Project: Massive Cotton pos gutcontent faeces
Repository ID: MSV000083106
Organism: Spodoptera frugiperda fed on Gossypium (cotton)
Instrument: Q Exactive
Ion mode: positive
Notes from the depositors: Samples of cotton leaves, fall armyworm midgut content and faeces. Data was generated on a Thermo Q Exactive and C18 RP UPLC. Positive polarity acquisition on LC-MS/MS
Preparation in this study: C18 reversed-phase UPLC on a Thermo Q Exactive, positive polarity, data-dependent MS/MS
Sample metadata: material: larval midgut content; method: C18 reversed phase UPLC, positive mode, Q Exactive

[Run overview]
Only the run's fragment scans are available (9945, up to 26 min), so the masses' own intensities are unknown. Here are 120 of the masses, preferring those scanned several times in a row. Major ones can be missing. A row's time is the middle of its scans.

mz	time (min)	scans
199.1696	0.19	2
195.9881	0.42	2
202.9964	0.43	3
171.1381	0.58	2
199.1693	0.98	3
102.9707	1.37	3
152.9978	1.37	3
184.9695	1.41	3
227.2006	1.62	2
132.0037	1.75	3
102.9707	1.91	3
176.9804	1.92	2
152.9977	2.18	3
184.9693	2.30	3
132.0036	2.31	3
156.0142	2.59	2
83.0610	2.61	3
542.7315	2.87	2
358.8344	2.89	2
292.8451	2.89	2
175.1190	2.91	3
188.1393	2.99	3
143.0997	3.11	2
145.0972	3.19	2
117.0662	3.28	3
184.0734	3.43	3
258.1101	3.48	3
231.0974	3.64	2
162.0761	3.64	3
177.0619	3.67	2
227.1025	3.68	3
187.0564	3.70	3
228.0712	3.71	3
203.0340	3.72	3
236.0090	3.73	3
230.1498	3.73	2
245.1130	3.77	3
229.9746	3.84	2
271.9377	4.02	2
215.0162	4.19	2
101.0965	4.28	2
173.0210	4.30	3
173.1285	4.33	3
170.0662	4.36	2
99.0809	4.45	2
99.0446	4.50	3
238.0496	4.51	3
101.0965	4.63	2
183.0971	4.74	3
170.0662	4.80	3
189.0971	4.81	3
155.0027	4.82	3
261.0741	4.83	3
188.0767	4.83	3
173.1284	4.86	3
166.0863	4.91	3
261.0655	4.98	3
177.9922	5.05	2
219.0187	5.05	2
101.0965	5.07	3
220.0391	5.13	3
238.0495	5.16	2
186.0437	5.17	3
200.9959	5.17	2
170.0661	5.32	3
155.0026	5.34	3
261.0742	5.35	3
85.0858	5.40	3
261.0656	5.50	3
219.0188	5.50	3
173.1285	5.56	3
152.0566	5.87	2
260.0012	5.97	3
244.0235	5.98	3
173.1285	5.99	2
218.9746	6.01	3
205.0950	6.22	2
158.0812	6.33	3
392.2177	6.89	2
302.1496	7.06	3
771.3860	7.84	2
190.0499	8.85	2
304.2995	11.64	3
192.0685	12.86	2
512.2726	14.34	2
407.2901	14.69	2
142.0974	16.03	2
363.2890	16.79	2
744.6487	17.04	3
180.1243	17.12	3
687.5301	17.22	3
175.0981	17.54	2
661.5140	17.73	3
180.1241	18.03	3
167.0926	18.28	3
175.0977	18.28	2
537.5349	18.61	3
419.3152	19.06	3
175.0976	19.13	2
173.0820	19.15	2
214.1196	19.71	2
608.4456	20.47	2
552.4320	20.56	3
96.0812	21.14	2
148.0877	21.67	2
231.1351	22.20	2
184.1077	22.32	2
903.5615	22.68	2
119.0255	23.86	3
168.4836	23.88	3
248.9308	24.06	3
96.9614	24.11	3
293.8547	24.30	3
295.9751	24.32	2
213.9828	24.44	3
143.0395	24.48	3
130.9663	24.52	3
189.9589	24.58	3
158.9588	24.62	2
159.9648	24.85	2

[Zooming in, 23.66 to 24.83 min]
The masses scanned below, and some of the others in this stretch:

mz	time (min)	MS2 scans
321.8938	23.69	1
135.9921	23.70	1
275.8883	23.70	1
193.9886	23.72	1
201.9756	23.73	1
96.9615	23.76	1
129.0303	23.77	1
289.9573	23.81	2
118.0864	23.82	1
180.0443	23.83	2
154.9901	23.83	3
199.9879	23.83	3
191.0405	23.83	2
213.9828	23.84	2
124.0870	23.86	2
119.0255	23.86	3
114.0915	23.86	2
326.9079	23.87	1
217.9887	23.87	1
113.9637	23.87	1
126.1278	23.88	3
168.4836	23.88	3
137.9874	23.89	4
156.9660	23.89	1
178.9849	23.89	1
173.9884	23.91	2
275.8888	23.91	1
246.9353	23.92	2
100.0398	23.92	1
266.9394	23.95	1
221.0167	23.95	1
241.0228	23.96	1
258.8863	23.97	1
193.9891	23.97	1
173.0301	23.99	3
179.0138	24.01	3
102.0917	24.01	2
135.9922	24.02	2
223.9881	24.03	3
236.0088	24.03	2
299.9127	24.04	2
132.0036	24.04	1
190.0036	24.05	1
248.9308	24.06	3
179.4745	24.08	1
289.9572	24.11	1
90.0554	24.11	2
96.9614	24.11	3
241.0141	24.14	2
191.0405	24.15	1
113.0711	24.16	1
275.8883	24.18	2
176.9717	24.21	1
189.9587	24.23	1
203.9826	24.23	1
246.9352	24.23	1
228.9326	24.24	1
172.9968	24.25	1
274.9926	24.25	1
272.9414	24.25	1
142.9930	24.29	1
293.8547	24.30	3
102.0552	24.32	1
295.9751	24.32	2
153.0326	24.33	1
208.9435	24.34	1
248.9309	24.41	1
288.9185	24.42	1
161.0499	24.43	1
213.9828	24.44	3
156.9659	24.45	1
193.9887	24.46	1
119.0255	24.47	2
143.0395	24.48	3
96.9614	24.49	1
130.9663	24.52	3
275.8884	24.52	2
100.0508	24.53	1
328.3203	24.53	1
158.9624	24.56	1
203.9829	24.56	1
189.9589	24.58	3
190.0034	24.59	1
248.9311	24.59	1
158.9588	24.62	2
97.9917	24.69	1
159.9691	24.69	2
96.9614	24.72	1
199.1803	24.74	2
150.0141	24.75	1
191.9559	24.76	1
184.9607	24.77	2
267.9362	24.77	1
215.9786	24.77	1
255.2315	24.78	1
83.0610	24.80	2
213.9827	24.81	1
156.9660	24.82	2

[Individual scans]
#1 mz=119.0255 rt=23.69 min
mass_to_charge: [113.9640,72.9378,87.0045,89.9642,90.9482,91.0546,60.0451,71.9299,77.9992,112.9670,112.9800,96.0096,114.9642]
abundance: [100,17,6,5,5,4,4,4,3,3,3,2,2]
Likely inorganic or metal-containing ion.

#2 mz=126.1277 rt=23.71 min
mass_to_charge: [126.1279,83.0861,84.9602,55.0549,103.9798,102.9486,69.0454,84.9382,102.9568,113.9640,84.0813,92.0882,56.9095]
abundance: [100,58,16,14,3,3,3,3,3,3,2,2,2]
Ion formula C8H16N+; adduct and structure open. A better scan would help confirm this.
Peaks: 126.1279 = precursor | 84.0813 = C5H10N+ loss of C3H6 | 83.0861 = C6H11+ loss of C2H5N | 55.0549 = C4H7+ loss of C4H9N

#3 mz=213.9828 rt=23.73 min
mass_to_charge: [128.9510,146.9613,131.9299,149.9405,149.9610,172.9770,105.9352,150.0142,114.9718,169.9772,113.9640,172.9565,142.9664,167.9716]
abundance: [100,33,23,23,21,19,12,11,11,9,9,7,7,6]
Likely inorganic or metal-containing ion.

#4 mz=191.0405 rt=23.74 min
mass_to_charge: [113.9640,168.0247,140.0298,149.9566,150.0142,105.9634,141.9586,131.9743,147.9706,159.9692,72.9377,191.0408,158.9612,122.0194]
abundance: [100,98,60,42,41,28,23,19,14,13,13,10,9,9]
Likely inorganic or metal-containing ion.

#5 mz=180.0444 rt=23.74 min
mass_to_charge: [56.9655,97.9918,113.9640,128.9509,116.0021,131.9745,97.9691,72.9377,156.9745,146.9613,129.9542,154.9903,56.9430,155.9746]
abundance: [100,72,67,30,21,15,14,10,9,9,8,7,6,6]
Probably not a sample metabolite as such: calcium adduct ion, CaC6H10N3O+.

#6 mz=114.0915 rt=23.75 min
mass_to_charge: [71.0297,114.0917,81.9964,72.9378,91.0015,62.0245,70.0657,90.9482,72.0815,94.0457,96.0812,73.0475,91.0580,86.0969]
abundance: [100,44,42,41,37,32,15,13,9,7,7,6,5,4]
Ion formula probably C6H12NO+. This spectrum alone may not be enough to confirm it. Much of the strong signal is not assigned to this ion.

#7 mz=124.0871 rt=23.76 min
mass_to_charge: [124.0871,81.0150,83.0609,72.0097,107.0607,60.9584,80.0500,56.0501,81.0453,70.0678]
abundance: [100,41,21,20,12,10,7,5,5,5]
Ion formula C6H10N3+; adduct and structure open.

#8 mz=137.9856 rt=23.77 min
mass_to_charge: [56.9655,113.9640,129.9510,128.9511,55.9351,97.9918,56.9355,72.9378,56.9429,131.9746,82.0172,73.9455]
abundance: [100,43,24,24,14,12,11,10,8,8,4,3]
Likely inorganic or metal-containing ion.

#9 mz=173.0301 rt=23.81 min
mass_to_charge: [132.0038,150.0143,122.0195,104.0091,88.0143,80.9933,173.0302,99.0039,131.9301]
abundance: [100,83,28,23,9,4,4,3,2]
Likely inorganic or metal-containing ion. A better scan would help confirm this.

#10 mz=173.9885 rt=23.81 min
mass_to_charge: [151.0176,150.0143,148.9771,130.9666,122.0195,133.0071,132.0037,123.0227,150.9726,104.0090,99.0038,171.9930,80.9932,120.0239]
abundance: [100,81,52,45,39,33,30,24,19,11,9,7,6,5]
Likely inorganic or metal-containing ion.

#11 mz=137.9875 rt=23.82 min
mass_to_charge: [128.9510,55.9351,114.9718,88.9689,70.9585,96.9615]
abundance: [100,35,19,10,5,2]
Likely inorganic or metal-containing ion.

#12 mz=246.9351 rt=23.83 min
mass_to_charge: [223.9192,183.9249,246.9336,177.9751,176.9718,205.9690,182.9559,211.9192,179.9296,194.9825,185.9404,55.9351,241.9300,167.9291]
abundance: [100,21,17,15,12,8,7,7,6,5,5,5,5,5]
Likely inorganic or metal-containing ion.

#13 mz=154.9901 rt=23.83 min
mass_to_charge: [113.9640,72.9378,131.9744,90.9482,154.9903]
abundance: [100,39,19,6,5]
Likely inorganic or metal-containing ion.

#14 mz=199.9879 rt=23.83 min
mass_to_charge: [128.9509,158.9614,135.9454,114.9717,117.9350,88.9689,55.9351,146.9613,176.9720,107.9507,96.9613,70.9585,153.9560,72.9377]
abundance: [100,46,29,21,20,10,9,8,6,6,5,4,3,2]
Likely inorganic or metal-containing ion.

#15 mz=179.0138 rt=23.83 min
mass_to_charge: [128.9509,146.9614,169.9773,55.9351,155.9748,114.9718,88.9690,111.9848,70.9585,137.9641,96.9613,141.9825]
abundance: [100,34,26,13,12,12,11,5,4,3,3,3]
Likely inorganic or metal-containing ion.

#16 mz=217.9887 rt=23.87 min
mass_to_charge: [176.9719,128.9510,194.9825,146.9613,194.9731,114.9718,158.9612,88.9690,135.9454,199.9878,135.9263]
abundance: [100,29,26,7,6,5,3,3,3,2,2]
Likely inorganic or metal-containing ion.

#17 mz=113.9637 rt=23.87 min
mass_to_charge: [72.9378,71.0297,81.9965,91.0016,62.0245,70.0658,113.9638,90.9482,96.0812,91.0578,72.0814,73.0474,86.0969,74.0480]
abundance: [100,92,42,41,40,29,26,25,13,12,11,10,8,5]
Probably not a sample metabolite as such: iron adduct ion, FeC2H4NO+. A better scan would help confirm this.

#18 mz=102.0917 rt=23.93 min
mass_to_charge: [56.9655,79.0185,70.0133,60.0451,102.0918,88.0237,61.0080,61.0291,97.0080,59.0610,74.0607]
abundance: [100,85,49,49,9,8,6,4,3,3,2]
Ion formula probably C5H12NO+. Possibly formed in the source. Much of the strong signal is not assigned to this ion.

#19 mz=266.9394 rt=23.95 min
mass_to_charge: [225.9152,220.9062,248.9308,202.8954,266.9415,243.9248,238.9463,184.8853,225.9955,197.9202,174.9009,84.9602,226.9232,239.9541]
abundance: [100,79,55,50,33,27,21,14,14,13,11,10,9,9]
Likely inorganic or metal-containing ion.

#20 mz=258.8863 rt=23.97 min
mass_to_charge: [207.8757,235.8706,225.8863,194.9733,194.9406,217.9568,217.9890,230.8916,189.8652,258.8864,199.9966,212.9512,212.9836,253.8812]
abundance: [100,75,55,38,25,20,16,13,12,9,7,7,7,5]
Probably not a sample metabolite as such: iron adduct ion, Fe2C4H5NO5+.

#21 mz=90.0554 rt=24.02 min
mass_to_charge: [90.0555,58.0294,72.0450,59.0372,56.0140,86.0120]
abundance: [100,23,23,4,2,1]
Likely formula C3H7NO2 ([M+H]+, ion C3H8NO2+).
Chance of each structure for C3H7NO2 [M+H]+: Alanine, CC(N)C(=O)O 0.22 | methoxyacetamide, COCC(N)=O 0.03 | 2-aminocyclopropane-1,1-diol, NC1CC1(O)O 0.03 | none of these 0.72
Peaks: 90.0555 = precursor | 72.0450 = C3H6NO+ loss of H2O | 58.0294 = C2H4NO+ loss of CH4O | 56.0140 = C2H2NO+

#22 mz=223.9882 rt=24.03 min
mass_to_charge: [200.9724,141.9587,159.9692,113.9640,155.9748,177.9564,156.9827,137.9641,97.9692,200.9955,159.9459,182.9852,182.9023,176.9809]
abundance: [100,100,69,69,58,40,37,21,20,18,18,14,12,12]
Likely inorganic or metal-containing ion.

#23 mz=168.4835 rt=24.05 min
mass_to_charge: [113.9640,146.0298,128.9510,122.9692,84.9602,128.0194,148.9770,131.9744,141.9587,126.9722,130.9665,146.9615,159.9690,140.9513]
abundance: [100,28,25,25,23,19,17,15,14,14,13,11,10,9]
Likely inorganic or metal-containing ion.

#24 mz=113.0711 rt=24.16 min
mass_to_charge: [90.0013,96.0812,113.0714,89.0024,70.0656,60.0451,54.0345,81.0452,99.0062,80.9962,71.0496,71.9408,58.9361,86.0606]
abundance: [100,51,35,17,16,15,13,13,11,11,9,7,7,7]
Ion formula probably C5H9N2O+. This spectrum alone may not be enough to confirm it. Much of the strong signal is not assigned to this ion.

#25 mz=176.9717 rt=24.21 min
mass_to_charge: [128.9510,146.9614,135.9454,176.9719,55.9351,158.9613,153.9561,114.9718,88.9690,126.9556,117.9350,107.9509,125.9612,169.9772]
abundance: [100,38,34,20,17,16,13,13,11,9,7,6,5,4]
Likely inorganic or metal-containing ion.

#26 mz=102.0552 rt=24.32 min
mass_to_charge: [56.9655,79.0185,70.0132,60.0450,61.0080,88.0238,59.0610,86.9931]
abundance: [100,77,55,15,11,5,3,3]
Ion formula probably C4H8NO2+. Much of the strong signal is not assigned to this ion.

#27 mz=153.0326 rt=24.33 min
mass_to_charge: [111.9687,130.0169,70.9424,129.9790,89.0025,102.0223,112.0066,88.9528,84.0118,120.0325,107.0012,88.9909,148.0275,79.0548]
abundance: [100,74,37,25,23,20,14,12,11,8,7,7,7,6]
Probably not a sample metabolite as such: magnesium adduct ion, MgC5H9N2S+.

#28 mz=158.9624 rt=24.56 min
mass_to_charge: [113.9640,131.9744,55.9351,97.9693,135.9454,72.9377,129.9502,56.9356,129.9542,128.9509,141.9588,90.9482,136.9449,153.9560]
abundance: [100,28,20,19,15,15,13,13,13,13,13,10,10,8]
Likely salt cluster ion.

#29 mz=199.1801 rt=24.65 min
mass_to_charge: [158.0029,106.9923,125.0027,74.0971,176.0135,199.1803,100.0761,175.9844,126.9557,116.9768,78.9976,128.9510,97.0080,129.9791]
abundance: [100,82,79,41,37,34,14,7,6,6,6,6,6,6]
Ion formula probably C11H23N2O+. Much of the strong signal is not assigned to this ion.

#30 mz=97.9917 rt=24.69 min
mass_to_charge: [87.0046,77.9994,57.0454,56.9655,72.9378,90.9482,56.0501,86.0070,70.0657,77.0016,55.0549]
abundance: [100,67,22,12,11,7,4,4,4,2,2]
Probably not a sample metabolite as such: magnesium adduct ion, MgC2H4NS+.

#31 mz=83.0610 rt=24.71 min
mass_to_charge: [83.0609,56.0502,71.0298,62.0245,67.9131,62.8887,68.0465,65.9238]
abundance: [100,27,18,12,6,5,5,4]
Precursor loses HCN to 56.0502. By mass alone: 56.0502 C3H6N+.

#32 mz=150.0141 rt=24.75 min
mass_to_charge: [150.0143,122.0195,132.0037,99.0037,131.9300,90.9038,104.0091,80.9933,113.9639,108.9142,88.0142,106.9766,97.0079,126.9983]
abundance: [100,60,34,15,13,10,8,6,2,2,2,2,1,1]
Precursor loses H2O to 132.0037, CO to 122.0195, CH2O2 to 104.0091.

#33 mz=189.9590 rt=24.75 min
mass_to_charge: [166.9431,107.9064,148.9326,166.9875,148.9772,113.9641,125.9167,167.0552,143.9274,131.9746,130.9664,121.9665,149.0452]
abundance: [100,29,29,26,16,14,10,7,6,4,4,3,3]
Likely inorganic or metal-containing ion.

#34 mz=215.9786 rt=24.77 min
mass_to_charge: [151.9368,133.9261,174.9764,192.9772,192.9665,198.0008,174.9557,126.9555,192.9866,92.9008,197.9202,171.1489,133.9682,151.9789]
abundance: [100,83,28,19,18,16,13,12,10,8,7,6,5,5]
Likely inorganic or metal-containing ion.

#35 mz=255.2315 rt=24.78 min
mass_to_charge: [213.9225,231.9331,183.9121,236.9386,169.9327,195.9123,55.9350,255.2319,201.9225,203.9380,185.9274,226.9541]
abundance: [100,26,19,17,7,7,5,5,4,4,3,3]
Ion formula probably C16H31O2+. This spectrum alone may not be enough to confirm it. Much of the strong signal is not assigned to this ion.

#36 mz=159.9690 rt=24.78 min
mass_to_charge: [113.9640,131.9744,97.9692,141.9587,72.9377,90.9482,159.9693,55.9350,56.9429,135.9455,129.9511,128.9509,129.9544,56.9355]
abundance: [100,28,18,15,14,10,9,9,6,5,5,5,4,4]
Likely inorganic or metal-containing ion.

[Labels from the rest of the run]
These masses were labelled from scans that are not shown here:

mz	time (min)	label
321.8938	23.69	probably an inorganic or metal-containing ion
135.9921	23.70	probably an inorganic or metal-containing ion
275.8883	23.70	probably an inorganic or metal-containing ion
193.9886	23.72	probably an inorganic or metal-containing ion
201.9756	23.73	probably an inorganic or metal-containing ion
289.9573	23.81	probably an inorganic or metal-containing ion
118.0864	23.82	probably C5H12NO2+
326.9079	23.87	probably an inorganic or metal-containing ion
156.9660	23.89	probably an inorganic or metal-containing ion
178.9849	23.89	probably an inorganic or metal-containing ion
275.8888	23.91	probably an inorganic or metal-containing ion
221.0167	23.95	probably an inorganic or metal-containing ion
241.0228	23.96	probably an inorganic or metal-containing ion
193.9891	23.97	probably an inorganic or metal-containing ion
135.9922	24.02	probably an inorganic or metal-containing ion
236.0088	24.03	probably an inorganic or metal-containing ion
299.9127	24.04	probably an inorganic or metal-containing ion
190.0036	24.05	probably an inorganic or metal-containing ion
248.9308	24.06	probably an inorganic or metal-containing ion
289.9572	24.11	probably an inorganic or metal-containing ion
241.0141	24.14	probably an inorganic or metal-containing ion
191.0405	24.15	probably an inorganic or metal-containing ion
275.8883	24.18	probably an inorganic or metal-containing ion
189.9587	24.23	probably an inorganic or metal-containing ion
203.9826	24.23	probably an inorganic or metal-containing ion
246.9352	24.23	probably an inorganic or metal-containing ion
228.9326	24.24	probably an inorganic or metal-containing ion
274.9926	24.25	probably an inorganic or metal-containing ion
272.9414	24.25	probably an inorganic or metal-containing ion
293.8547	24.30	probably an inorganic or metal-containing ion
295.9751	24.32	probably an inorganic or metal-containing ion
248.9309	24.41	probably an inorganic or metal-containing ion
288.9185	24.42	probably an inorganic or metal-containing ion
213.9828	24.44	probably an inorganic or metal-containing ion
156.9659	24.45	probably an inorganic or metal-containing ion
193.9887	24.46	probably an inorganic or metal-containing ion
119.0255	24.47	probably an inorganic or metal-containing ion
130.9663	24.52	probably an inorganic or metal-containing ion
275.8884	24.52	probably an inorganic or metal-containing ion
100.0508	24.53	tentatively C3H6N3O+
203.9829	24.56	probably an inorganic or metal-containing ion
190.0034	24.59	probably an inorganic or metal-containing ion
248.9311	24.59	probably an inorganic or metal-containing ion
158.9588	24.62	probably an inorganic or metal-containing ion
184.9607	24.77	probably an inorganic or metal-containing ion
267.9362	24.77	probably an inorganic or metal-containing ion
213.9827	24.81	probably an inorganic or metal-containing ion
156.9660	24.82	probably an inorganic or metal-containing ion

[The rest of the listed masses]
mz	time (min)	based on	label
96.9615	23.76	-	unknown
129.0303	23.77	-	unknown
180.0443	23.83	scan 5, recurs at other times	probably a calcium adduct ion (perhaps background, or a peak's tail)
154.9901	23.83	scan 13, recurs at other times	probably an inorganic or metal-containing ion (perhaps background, or a peak's tail)
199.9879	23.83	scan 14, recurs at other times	probably an inorganic or metal-containing ion (perhaps background, or a peak's tail)
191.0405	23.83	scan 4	probably an inorganic or metal-containing ion
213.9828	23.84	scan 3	probably an inorganic or metal-containing ion
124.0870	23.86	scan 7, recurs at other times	probably C6H10N3+ (perhaps background, or a peak's tail)
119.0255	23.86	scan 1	probably an inorganic or metal-containing ion
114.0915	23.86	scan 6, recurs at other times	tentatively C6H12NO+ (the spectrum may be mixed) (perhaps background, or a peak's tail)
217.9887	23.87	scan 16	probably an inorganic or metal-containing ion
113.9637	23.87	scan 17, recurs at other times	probably an iron adduct ion (perhaps background, or a peak's tail)
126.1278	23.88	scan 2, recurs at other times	probably C8H16N+ (perhaps background, or a peak's tail)
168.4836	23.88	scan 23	probably an inorganic or metal-containing ion
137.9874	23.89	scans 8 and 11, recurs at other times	probably an inorganic or metal-containing ion (perhaps background, or a peak's tail)
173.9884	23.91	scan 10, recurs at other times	probably an inorganic or metal-containing ion (perhaps background, or a peak's tail)
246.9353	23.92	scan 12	probably an inorganic or metal-containing ion
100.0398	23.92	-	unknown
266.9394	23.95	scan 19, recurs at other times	probably an inorganic or metal-containing ion (perhaps background, or a peak's tail)
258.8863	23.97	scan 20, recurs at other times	probably an iron adduct ion (perhaps background, or a peak's tail)
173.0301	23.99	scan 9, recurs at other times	probably an inorganic or metal-containing ion (perhaps background, or a peak's tail)
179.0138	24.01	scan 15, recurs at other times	probably an inorganic or metal-containing ion (perhaps background, or a peak's tail)
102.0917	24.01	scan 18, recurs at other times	tentatively C5H12NO+ (the spectrum may be mixed) (perhaps background, or a peak's tail)
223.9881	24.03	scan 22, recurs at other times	probably an inorganic or metal-containing ion (perhaps background, or a peak's tail)
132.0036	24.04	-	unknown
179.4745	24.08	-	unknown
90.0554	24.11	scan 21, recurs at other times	probably C3H7NO2 [M+H]+ (perhaps background, or a peak's tail)
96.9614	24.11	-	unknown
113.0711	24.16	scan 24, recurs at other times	tentatively C5H9N2O+ (the spectrum may be mixed) (perhaps background, or a peak's tail)
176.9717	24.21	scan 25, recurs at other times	probably an inorganic or metal-containing ion (perhaps background, or a peak's tail)
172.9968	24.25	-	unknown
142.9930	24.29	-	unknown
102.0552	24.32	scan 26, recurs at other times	tentatively C4H8NO2+ (the spectrum may be mixed) (perhaps background, or a peak's tail)
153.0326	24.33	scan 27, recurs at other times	probably a magnesium adduct ion (perhaps background, or a peak's tail)
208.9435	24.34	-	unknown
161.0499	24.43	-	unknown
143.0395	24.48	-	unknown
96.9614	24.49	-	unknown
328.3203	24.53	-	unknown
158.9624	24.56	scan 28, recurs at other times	probably a salt cluster ion (perhaps background, or a peak's tail)
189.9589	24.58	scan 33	probably an inorganic or metal-containing ion
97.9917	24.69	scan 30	probably a magnesium adduct ion
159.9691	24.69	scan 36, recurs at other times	probably an inorganic or metal-containing ion (perhaps background, or a peak's tail)
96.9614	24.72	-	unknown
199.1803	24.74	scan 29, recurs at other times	tentatively C11H23N2O+ (the spectrum may be mixed) (perhaps background, or a peak's tail)
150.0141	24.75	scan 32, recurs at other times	unknown (perhaps background, or a peak's tail)
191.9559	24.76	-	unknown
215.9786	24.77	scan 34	probably an inorganic or metal-containing ion
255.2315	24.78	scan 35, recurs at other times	tentatively C16H31O2+ (the spectrum may be mixed) (perhaps background, or a peak's tail)
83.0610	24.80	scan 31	unknown